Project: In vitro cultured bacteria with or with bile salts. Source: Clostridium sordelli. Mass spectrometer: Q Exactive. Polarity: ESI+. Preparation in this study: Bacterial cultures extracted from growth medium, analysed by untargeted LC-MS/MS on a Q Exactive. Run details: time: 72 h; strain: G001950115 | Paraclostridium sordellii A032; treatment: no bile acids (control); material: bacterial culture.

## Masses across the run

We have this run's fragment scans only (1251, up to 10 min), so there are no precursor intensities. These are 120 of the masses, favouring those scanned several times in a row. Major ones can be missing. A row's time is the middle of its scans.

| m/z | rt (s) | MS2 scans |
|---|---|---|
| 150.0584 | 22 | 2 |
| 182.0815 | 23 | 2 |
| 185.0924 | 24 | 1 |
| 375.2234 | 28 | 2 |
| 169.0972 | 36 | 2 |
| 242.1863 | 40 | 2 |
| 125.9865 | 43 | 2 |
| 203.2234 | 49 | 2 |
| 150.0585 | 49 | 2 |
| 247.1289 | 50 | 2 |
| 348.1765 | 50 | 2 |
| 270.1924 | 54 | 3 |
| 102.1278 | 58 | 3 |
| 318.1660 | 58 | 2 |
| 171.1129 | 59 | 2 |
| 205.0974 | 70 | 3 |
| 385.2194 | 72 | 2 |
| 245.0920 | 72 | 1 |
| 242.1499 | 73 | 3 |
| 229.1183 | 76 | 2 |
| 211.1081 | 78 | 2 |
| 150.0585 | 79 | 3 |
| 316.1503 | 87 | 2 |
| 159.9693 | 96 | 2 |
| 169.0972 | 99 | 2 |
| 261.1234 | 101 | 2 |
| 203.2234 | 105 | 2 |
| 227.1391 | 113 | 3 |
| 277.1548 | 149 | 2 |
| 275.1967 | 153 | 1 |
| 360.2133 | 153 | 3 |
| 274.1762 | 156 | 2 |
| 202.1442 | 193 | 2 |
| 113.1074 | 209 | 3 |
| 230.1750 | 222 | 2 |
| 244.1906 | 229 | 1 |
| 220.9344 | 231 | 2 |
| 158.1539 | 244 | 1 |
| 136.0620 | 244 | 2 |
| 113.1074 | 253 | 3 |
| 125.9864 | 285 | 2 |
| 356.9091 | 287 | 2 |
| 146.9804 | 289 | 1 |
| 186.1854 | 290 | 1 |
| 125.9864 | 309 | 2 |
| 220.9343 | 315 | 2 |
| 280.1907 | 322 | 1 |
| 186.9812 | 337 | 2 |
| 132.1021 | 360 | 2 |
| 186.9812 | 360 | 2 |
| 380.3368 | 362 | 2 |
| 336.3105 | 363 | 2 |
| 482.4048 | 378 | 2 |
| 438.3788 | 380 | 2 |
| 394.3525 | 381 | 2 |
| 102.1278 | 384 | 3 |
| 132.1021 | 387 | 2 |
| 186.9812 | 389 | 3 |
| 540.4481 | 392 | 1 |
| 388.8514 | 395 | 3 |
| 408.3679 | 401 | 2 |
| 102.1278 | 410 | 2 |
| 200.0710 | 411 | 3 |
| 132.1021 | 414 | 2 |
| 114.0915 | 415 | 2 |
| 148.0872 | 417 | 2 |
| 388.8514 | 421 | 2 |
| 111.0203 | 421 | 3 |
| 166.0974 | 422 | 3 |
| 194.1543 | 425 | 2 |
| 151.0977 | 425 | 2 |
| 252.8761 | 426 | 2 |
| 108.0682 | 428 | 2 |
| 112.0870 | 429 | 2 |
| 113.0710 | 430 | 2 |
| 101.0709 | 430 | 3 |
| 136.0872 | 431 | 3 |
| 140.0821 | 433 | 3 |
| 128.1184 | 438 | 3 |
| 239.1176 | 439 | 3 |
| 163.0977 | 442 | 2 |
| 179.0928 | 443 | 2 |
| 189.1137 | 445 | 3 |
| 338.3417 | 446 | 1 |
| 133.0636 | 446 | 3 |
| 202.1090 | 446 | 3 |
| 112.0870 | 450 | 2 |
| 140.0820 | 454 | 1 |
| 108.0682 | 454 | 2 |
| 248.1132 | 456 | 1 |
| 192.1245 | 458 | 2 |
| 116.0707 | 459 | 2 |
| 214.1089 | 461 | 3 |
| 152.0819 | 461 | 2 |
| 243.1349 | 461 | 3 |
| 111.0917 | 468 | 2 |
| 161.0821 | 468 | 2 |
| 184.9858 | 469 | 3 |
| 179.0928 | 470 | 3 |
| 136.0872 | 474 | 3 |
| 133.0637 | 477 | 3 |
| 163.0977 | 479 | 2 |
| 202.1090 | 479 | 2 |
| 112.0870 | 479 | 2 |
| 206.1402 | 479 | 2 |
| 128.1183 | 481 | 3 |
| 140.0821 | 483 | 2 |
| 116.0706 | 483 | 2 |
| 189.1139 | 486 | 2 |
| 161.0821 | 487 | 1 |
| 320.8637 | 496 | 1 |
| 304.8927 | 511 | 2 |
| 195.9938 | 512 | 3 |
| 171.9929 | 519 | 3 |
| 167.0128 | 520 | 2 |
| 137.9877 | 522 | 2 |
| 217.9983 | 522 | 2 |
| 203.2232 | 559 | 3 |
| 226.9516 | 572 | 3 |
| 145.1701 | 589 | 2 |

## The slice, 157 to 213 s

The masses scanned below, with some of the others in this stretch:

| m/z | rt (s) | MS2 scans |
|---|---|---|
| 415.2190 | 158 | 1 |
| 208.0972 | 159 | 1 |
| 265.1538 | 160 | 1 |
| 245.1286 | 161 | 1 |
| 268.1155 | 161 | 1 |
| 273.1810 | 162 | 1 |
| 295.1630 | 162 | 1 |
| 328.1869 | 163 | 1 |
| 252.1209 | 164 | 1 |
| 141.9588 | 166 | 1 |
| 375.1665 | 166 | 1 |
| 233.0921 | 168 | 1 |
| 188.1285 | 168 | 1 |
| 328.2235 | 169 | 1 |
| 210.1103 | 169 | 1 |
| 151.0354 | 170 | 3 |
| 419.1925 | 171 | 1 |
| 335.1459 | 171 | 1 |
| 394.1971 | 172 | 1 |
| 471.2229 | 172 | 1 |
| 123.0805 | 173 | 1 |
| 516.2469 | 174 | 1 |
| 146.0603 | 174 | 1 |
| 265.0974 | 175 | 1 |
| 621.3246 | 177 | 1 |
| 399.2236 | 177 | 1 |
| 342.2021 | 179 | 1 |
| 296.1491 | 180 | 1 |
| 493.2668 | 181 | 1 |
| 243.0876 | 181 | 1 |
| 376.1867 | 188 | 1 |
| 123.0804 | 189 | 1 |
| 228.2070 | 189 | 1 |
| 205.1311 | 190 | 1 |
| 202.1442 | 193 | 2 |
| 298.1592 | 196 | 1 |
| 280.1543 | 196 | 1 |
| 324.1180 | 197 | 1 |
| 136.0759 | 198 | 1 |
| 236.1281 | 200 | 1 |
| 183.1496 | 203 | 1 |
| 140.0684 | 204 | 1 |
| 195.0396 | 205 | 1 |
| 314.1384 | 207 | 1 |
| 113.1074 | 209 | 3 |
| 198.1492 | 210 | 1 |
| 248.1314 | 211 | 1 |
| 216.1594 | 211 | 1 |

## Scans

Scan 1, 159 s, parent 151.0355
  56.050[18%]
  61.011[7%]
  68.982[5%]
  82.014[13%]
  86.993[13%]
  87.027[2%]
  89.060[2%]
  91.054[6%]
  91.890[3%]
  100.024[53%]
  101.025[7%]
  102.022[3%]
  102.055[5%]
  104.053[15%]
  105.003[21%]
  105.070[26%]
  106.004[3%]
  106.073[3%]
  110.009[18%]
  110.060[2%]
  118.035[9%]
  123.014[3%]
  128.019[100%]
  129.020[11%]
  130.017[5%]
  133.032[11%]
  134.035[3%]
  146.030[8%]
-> Reads as magnesium adduct ion (MgC5H7N2O2+).

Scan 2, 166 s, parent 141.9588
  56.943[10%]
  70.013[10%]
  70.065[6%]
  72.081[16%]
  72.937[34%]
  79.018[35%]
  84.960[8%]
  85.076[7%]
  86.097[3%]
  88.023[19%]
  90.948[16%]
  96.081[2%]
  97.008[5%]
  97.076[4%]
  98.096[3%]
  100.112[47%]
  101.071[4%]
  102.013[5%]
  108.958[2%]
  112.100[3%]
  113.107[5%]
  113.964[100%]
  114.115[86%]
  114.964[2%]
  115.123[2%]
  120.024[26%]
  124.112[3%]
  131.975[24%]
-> Reads as inorganic or metal-containing ion. This scan alone may not settle the call.

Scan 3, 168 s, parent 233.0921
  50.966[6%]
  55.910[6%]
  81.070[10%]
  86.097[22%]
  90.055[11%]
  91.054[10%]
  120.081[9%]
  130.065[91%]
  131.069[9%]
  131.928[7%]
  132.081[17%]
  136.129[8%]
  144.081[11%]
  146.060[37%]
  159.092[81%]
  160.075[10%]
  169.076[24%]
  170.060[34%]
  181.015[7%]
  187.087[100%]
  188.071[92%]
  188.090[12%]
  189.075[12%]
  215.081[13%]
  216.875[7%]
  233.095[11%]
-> Tentatively O=CNC(Cc1c[nH]c2ccccc12)C(=O)O (C12H12N2O3, [M+H]+).
Assigned peaks:
m/z 233.095 C12H13N2O3+ (precursor)
m/z 215.081 C12H11N2O2+
m/z 188.071 C11H10NO2+
m/z 187.087 C11H11N2O+
m/z 170.060 C11H8NO+
m/z 169.076 C11H9N2+
m/z 160.075 C10H10NO+
m/z 159.092 C10H11N2+
m/z 146.060 C9H8NO+
m/z 144.081 C10H10N+
m/z 132.081 C9H10N+
m/z 130.065 C9H8N+
m/z 120.081 C8H10N+
m/z 91.054 C7H7+
m/z 90.055 C3H8NO2+
m/z 81.070 C6H9+
Ranked candidates for C12H12N2O3 [M+H]+:
O=CNC(Cc1c[nH]c2ccccc12)C(=O)O (0.52)
not listed (0.48)

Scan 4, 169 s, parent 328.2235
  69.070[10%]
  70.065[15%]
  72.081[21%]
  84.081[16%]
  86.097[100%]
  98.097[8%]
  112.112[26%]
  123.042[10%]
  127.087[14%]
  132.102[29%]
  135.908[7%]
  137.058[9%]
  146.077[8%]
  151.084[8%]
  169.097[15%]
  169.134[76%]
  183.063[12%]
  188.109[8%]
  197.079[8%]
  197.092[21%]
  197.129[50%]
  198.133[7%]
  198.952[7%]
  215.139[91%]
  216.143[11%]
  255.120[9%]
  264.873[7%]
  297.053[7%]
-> Likely formula C16H29N3O4 ([M+H]+, ion C16H30N3O4+). Likely class: Carboxylic acids and derivatives.
Assigned peaks:
m/z 215.139 C10H19N2O3+
m/z 197.129 C10H17N2O2+
m/z 197.092 C9H13N2O3+
m/z 169.134 C9H17N2O+
m/z 169.097 C8H13N2O2+
m/z 132.102 C6H14NO2+
m/z 127.087 C6H11N2O+
m/z 112.112 C7H14N+
m/z 98.097 C6H12N+
m/z 86.097 C5H12N+
m/z 84.081 C5H10N+
m/z 72.081 C4H10N+
m/z 70.065 C4H8N+
m/z 69.070 C5H9+

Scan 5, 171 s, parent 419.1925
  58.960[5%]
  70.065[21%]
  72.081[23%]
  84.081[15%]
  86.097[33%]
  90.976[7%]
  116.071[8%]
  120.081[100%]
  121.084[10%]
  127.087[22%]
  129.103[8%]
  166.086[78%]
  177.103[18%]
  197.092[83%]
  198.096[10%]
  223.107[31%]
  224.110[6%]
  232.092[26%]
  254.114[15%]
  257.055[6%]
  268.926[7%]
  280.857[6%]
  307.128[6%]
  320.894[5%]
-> Likely formula C20H26N4O6 ([M+H]+, ion C20H27N4O6+). This scan alone may not settle the call.
Assigned peaks:
m/z 257.055 C13H9N2O4+
m/z 254.114 C11H16N3O4+
m/z 232.092 C8H14N3O5+
m/z 223.107 C11H15N2O3+
m/z 197.092 C9H13N2O3+
m/z 177.103 C10H13N2O+
m/z 166.086 C9H12NO2+
m/z 129.103 C6H13N2O+
m/z 127.087 C6H11N2O+
m/z 120.081 C8H10N+
m/z 116.071 C5H10NO2+
m/z 86.097 C5H12N+
m/z 84.081 C5H10N+
m/z 72.081 C4H10N+
m/z 70.065 C4H8N+

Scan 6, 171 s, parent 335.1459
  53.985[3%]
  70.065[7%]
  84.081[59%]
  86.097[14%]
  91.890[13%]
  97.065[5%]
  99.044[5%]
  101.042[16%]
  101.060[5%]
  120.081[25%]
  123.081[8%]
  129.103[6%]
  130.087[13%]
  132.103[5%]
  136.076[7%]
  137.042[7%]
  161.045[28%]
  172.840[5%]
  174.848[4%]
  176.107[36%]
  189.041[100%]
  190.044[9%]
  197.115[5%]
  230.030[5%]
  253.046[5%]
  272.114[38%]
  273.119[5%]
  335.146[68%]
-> Tentatively Lipoyllysine, NC(CCCCNC(=O)CCCCC1CCSS1)C(=O)O (C14H26N2O3S2, [M+H]+). Likely class: Dithiolanes.
Assigned peaks:
m/z 335.146 C14H27N2O3S2+ (precursor)
m/z 272.114 C13H22NOS2+
m/z 189.041 C8H13OS2+
m/z 176.107 C11H14NO+
m/z 161.045 C7H13S2+
m/z 137.042 C8H9S+
m/z 136.076 C8H10NO+
m/z 132.103 C6H14NO2+
m/z 130.087 C6H12NO2+
m/z 129.103 C6H13N2O+
m/z 123.081 C8H11O+
m/z 120.081 C8H10N+
m/z 101.060 C5H9O2+
m/z 101.042 C5H9S+
m/z 99.044 C5H7O2+
m/z 97.065 C6H9O+
m/z 86.097 C5H12N+
m/z 84.081 C5H10N+
m/z 70.065 C4H8N+
Ranked candidates for C14H26N2O3S2 [M+H]+:
Lipoyllysine, NC(CCCCNC(=O)CCCCC1CCSS1)C(=O)O (0.68)
6-amino-2-[5-(dithiolan-3-yl)pentanoylamino]hexanoic acid, NCCCCC(NC(=O)CCCCC1CCSS1)C(=O)O (0.04)
not listed (0.28)

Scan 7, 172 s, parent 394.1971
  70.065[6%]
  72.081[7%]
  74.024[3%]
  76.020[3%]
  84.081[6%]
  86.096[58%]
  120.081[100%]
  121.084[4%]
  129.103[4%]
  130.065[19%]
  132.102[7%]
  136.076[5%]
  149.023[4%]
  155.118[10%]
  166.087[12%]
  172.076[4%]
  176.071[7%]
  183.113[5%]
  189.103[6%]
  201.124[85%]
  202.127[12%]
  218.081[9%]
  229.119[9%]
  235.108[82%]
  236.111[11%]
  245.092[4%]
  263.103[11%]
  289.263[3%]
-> Tentatively Leu-Phe-Asp, CC(C)CC(N)C(=O)NC(Cc1ccccc1)C(=O)NC(CC(=O)O)C(=O)O or a related isomer (C19H27N3O6, [M+H]+).
Assigned peaks:
m/z 263.103 C13H15N2O4+
m/z 245.092 C13H13N2O3+
m/z 235.108 C12H15N2O3+
m/z 229.119 C10H17N2O4+
m/z 218.081 C12H12NO3+
m/z 201.124 C9H17N2O3+
m/z 189.103 C11H13N2O+
m/z 183.113 C9H15N2O2+
m/z 176.071 C10H10NO2+
m/z 172.076 C11H10NO+
m/z 166.087 C9H12NO2+
m/z 155.118 C8H15N2O+
m/z 136.076 C8H10NO+
m/z 132.102 C6H14NO2+
m/z 130.065 C9H8N+
m/z 129.103 C6H13N2O+
m/z 120.081 C8H10N+
m/z 86.096 C5H12N+
m/z 84.081 C5H10N+
m/z 72.081 C4H10N+
m/z 70.065 C4H8N+

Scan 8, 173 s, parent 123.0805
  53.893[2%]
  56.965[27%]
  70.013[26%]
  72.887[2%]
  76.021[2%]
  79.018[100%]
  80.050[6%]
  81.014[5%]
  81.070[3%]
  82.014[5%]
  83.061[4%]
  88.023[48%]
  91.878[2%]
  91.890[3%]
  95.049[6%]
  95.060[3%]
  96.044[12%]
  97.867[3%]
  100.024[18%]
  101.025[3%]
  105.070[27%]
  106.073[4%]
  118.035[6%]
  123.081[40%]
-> Likely formula C8H10O ([M+H]+, ion C8H11O+).

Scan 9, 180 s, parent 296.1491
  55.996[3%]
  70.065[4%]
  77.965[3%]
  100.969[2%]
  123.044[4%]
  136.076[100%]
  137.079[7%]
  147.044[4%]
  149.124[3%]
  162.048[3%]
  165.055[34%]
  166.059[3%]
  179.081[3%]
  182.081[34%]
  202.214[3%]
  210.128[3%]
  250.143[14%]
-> Likely formula C15H21NO5 ([M+H]+, ion C15H22NO5+).
Assigned peaks:
m/z 250.143 C14H20NO3+
m/z 182.081 C9H12NO3+
m/z 165.055 C9H9O3+
m/z 147.044 C9H7O2+
m/z 136.076 C8H10NO+

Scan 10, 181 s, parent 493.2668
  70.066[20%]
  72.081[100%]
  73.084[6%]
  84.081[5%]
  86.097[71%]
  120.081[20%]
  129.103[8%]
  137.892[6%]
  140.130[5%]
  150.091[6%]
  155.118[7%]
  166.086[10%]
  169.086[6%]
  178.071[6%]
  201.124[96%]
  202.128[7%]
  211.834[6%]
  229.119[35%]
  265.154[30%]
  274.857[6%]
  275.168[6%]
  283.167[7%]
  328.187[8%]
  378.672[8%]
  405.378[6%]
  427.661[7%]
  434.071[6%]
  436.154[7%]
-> Likely formula C24H36N4O7 ([M+H]+, ion C24H37N4O7+).
Assigned peaks:
m/z 328.187 C15H26N3O5+
m/z 283.167 C14H23N2O4+
m/z 265.154 C14H21N2O3+
m/z 229.119 C10H17N2O4+
m/z 201.124 C9H17N2O3+
m/z 178.071 C6H12NO5+
m/z 169.086 C9H13O3+
m/z 166.086 C9H12NO2+
m/z 155.118 C8H15N2O+
m/z 150.091 C9H12NO+
m/z 129.103 C6H13N2O+
m/z 120.081 C8H10N+
m/z 86.097 C5H12N+
m/z 84.081 C5H10N+
m/z 72.081 C4H10N+
m/z 70.066 C4H8N+

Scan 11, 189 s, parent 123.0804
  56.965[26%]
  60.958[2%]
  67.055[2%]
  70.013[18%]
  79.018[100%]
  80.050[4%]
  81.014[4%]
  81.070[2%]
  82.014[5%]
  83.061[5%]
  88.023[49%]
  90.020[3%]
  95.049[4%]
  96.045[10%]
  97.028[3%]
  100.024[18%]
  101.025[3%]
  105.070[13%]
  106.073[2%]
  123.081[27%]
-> Likely formula C8H10O ([M+H]+, ion C8H11O+).
Assigned peaks:
m/z 123.081 C8H11O+ (precursor)
m/z 105.070 C8H9+
m/z 79.018 C5H3O+

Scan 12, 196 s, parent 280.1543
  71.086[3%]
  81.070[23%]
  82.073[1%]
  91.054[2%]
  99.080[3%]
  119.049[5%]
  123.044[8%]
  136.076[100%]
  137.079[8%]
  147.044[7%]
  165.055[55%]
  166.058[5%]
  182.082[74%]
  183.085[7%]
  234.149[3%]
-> C15H21NO4, [M+H]+, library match (level 2). SMILES CCCCCC(=O)NC(Cc1ccc(O)cc1)C(=O)O Stereochemistry is not determined.
Assigned peaks:
m/z 234.149 C14H20NO2+
m/z 182.082 C9H12NO3+
m/z 165.055 C9H9O3+
m/z 147.044 C9H7O2+
m/z 136.076 C8H10NO+ tyrosine immonium
m/z 123.044 C7H7O2+
m/z 119.049 C8H7O+
m/z 99.080 C6H11O+
m/z 91.054 C7H7+ benzyl/tropylium
m/z 71.086 C5H11+

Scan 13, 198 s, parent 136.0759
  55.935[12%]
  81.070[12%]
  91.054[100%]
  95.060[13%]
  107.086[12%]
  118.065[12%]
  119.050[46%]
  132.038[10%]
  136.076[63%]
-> The ion is C8H10NO+.
Assigned peaks:
m/z 136.076 C8H10NO+ (precursor)
m/z 119.050 C8H7O+
m/z 118.065 C8H8N+
m/z 91.054 C7H7+
m/z 81.070 C6H9+

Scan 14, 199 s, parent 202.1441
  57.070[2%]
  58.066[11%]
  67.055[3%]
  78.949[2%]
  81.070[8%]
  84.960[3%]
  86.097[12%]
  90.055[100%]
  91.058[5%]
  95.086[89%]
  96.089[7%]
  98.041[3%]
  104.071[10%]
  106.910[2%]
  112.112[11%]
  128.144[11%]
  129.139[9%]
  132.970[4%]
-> Likely formula C10H19NO3 ([M+H]+, ion C10H20NO3+).
Assigned peaks:
m/z 128.144 C8H18N+
m/z 112.112 C7H14N+
m/z 104.071 C4H10NO2+
m/z 95.086 C7H11+
m/z 90.055 C3H8NO2+
m/z 86.097 C5H12N+
m/z 81.070 C6H9+
m/z 58.066 C3H8N+
Ranked candidates for C10H19NO3 [M+H]+:
2-(5-methylhexanoylamino)propanoic acid, CC(C)CCCC(=O)NC(C)C(=O)O (0.15)
CCC(C)CCC(=O)NC(C)C(=O)O (in silico) (0.03)
not listed (0.82)

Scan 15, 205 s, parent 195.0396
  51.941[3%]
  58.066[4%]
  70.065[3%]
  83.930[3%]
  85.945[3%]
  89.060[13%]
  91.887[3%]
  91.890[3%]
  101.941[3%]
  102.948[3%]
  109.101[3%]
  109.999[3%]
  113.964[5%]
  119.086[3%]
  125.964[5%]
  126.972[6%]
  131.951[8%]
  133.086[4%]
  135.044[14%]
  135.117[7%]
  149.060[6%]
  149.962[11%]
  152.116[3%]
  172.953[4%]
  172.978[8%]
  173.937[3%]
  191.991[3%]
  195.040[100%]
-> By mass alone: 70.065 C4H8N+. Possible markers: 70.065 (proline immonium).

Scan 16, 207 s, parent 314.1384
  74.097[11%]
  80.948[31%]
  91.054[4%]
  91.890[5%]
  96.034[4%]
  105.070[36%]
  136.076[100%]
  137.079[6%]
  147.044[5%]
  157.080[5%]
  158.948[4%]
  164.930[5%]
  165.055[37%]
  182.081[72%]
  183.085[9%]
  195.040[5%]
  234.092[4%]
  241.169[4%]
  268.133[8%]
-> Level 3: C18H19NO4 | [M+H]+ | c1(CC(NC(=O)CCc2ccccc2)C(=O)O)ccc(O)cc1 or isomer.
Assigned peaks:
m/z 268.133 C17H18NO2+
m/z 182.081 C9H12NO3+
m/z 165.055 C9H9O3+
m/z 147.044 C9H7O2+
m/z 136.076 C8H10NO+
m/z 105.070 C8H9+
m/z 91.054 C7H7+

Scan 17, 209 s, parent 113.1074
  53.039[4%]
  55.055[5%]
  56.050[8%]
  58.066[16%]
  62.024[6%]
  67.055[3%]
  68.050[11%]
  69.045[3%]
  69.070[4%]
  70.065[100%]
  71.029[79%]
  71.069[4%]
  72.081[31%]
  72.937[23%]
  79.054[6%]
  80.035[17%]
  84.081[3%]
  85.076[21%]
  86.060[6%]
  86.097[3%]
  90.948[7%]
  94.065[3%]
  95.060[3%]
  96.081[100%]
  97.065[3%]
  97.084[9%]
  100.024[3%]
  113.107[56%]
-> The ion is C6H13N2+.
Assigned peaks:
m/z 113.107 C6H13N2+ (precursor)
m/z 96.081 C6H10N+
m/z 85.076 C4H9N2+
m/z 72.081 C4H10N+
m/z 70.065 C4H8N+
m/z 68.050 C4H6N+
m/z 58.066 C3H8N+
m/z 56.050 C3H6N+
m/z 55.055 C4H7+

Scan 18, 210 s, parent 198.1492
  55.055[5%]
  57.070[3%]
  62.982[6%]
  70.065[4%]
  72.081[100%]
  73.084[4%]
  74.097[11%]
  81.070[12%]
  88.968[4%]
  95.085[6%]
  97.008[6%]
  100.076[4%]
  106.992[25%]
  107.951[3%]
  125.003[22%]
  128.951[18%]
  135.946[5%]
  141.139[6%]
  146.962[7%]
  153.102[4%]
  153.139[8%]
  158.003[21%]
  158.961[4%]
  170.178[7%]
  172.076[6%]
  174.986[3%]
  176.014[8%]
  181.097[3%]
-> The ion is C11H20NO2+.
Assigned peaks:
m/z 95.085 C7H11+
m/z 81.070 C6H9+
m/z 74.097 C4H12N+
m/z 72.081 C4H10N+
m/z 70.065 C4H8N+
m/z 55.055 C4H7+

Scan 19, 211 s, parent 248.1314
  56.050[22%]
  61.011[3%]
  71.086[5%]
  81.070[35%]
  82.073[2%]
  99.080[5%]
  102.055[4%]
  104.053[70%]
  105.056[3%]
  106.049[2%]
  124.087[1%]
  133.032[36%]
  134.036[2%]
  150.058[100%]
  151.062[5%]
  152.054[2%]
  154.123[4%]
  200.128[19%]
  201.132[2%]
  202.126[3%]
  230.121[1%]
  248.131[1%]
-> Neutral formula C11H21NO3S ([M+H]+); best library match Met-C6:0, SMILES CCCCCC(=O)NC(CCSC)C(=O)O.
Assigned peaks:
m/z 248.131 C11H22NO3S+ (precursor)
m/z 230.121 C11H20NO2S+
m/z 202.126 C10H20NOS+
m/z 200.128 C10H18NO3+
m/z 154.123 C9H16NO+
m/z 150.058 C5H12NO2S+
m/z 133.032 C5H9O2S+
m/z 104.053 C4H10NS+
m/z 102.055 C4H8NO2+
m/z 99.080 C6H11O+
m/z 81.070 C6H9+
m/z 71.086 C5H11+
m/z 61.011 C2H5S+
m/z 56.050 C3H6N+

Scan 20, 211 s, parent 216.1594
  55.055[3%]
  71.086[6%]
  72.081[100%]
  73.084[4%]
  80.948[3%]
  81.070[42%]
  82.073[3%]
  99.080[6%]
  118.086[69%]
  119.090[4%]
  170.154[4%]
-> Likely formula C11H21NO3 ([M+H]+, ion C11H22NO3+).
Assigned peaks:
m/z 170.154 C10H20NO+
m/z 118.086 C5H12NO2+
m/z 99.080 C6H11O+
m/z 81.070 C6H9+
m/z 72.081 C4H10N+
m/z 71.086 C5H11+

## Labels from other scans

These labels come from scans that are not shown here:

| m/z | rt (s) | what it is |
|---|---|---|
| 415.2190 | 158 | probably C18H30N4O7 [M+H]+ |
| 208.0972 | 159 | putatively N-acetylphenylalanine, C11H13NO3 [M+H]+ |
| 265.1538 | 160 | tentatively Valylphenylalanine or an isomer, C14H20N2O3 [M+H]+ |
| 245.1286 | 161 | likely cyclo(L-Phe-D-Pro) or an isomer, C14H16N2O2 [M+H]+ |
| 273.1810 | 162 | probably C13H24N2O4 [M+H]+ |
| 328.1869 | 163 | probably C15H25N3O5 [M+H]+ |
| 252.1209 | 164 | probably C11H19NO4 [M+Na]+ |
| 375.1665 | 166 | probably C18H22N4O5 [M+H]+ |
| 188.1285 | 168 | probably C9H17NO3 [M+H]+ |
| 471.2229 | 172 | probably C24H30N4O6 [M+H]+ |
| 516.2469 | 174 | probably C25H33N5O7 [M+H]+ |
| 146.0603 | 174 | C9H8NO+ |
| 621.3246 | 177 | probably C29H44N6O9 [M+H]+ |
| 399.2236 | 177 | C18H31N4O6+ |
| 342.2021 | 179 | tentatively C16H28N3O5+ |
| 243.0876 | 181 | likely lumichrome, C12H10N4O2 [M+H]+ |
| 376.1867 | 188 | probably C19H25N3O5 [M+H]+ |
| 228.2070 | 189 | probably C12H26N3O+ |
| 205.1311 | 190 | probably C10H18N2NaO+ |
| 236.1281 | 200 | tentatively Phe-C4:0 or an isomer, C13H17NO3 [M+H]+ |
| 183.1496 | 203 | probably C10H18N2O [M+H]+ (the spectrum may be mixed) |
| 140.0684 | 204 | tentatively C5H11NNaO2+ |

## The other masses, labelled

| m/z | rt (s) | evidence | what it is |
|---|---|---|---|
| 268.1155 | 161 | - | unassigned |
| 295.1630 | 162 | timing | probably [M+Na]+ of the molecule that gives 273.1810 (C13H24N2O4) |
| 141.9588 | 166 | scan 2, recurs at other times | probably an inorganic or metal-containing ion (perhaps background, or a peak's tail) |
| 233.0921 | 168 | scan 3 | tentatively O=CNC(Cc1c[nH]c2ccccc12)C(=O)O, C12H12N2O3 [M+H]+ |
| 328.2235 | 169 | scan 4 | probably C16H29N3O4 [M+H]+ |
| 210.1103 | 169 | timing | probably [M+Na]+ of the molecule that gives 188.1285 (C9H17NO3) |
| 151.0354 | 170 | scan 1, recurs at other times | probably a magnesium adduct ion (perhaps background, or a peak's tail) |
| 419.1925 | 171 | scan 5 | probably C20H26N4O6 [M+H]+ |
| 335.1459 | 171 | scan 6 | tentatively Lipoyllysine, C14H26N2O3S2 [M+H]+ |
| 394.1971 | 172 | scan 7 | tentatively Leu-Phe-Asp or an isomer, C19H27N3O6 [M+H]+ |
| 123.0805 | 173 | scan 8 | probably C8H10O [M+H]+ |
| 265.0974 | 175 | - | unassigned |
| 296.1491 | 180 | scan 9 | probably C15H21NO5 [M+H]+ |
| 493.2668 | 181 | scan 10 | probably C24H36N4O7 [M+H]+ |
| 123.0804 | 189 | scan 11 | probably C8H10O [M+H]+ |
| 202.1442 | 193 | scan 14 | probably C10H19NO3 [M+H]+ |
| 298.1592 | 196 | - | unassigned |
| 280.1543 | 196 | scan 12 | putatively CCCCCC(=O)NC(Cc1ccc(O)cc1)C(=O)O, C15H21NO4 [M+H]+ |
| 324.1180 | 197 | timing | probably [M+2Na-H]+ of the molecule that gives 280.1543 (putatively CCCCCC(=O)NC(Cc1ccc(O)cc1)C(=O)O) |
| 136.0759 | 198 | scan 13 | C8H10NO+ |
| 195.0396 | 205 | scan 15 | unassigned |
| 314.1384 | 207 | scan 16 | tentatively O=C(CCc1ccccc1)NC(Cc1ccc(O)cc1)C(=O)O or an isomer, C18H19NO4 [M+H]+ |
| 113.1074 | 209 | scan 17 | C6H13N2+ |
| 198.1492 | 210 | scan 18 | C11H20NO2+ |
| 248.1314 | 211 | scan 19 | putatively Met-C6:0, C11H21NO3S [M+H]+ |
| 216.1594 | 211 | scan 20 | probably C11H21NO3 [M+H]+ |

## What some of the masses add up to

- At 162 s, 2 masses probably come from one molecule, C13H24N2O4: 273.1810 [M+H]+ and 295.1630 [M+Na]+.
- At 168 s, 2 masses probably come from one molecule, C9H17NO3: 188.1285 [M+H]+ and 210.1103 [M+Na]+.
- At 196 s, 2 masses probably come from one molecule, putatively CCCCCC(=O)NC(Cc1ccc(O)cc1)C(=O)O (C15H21NO4): 280.1543 [M+H]+ and 324.1180 [M+2Na-H]+.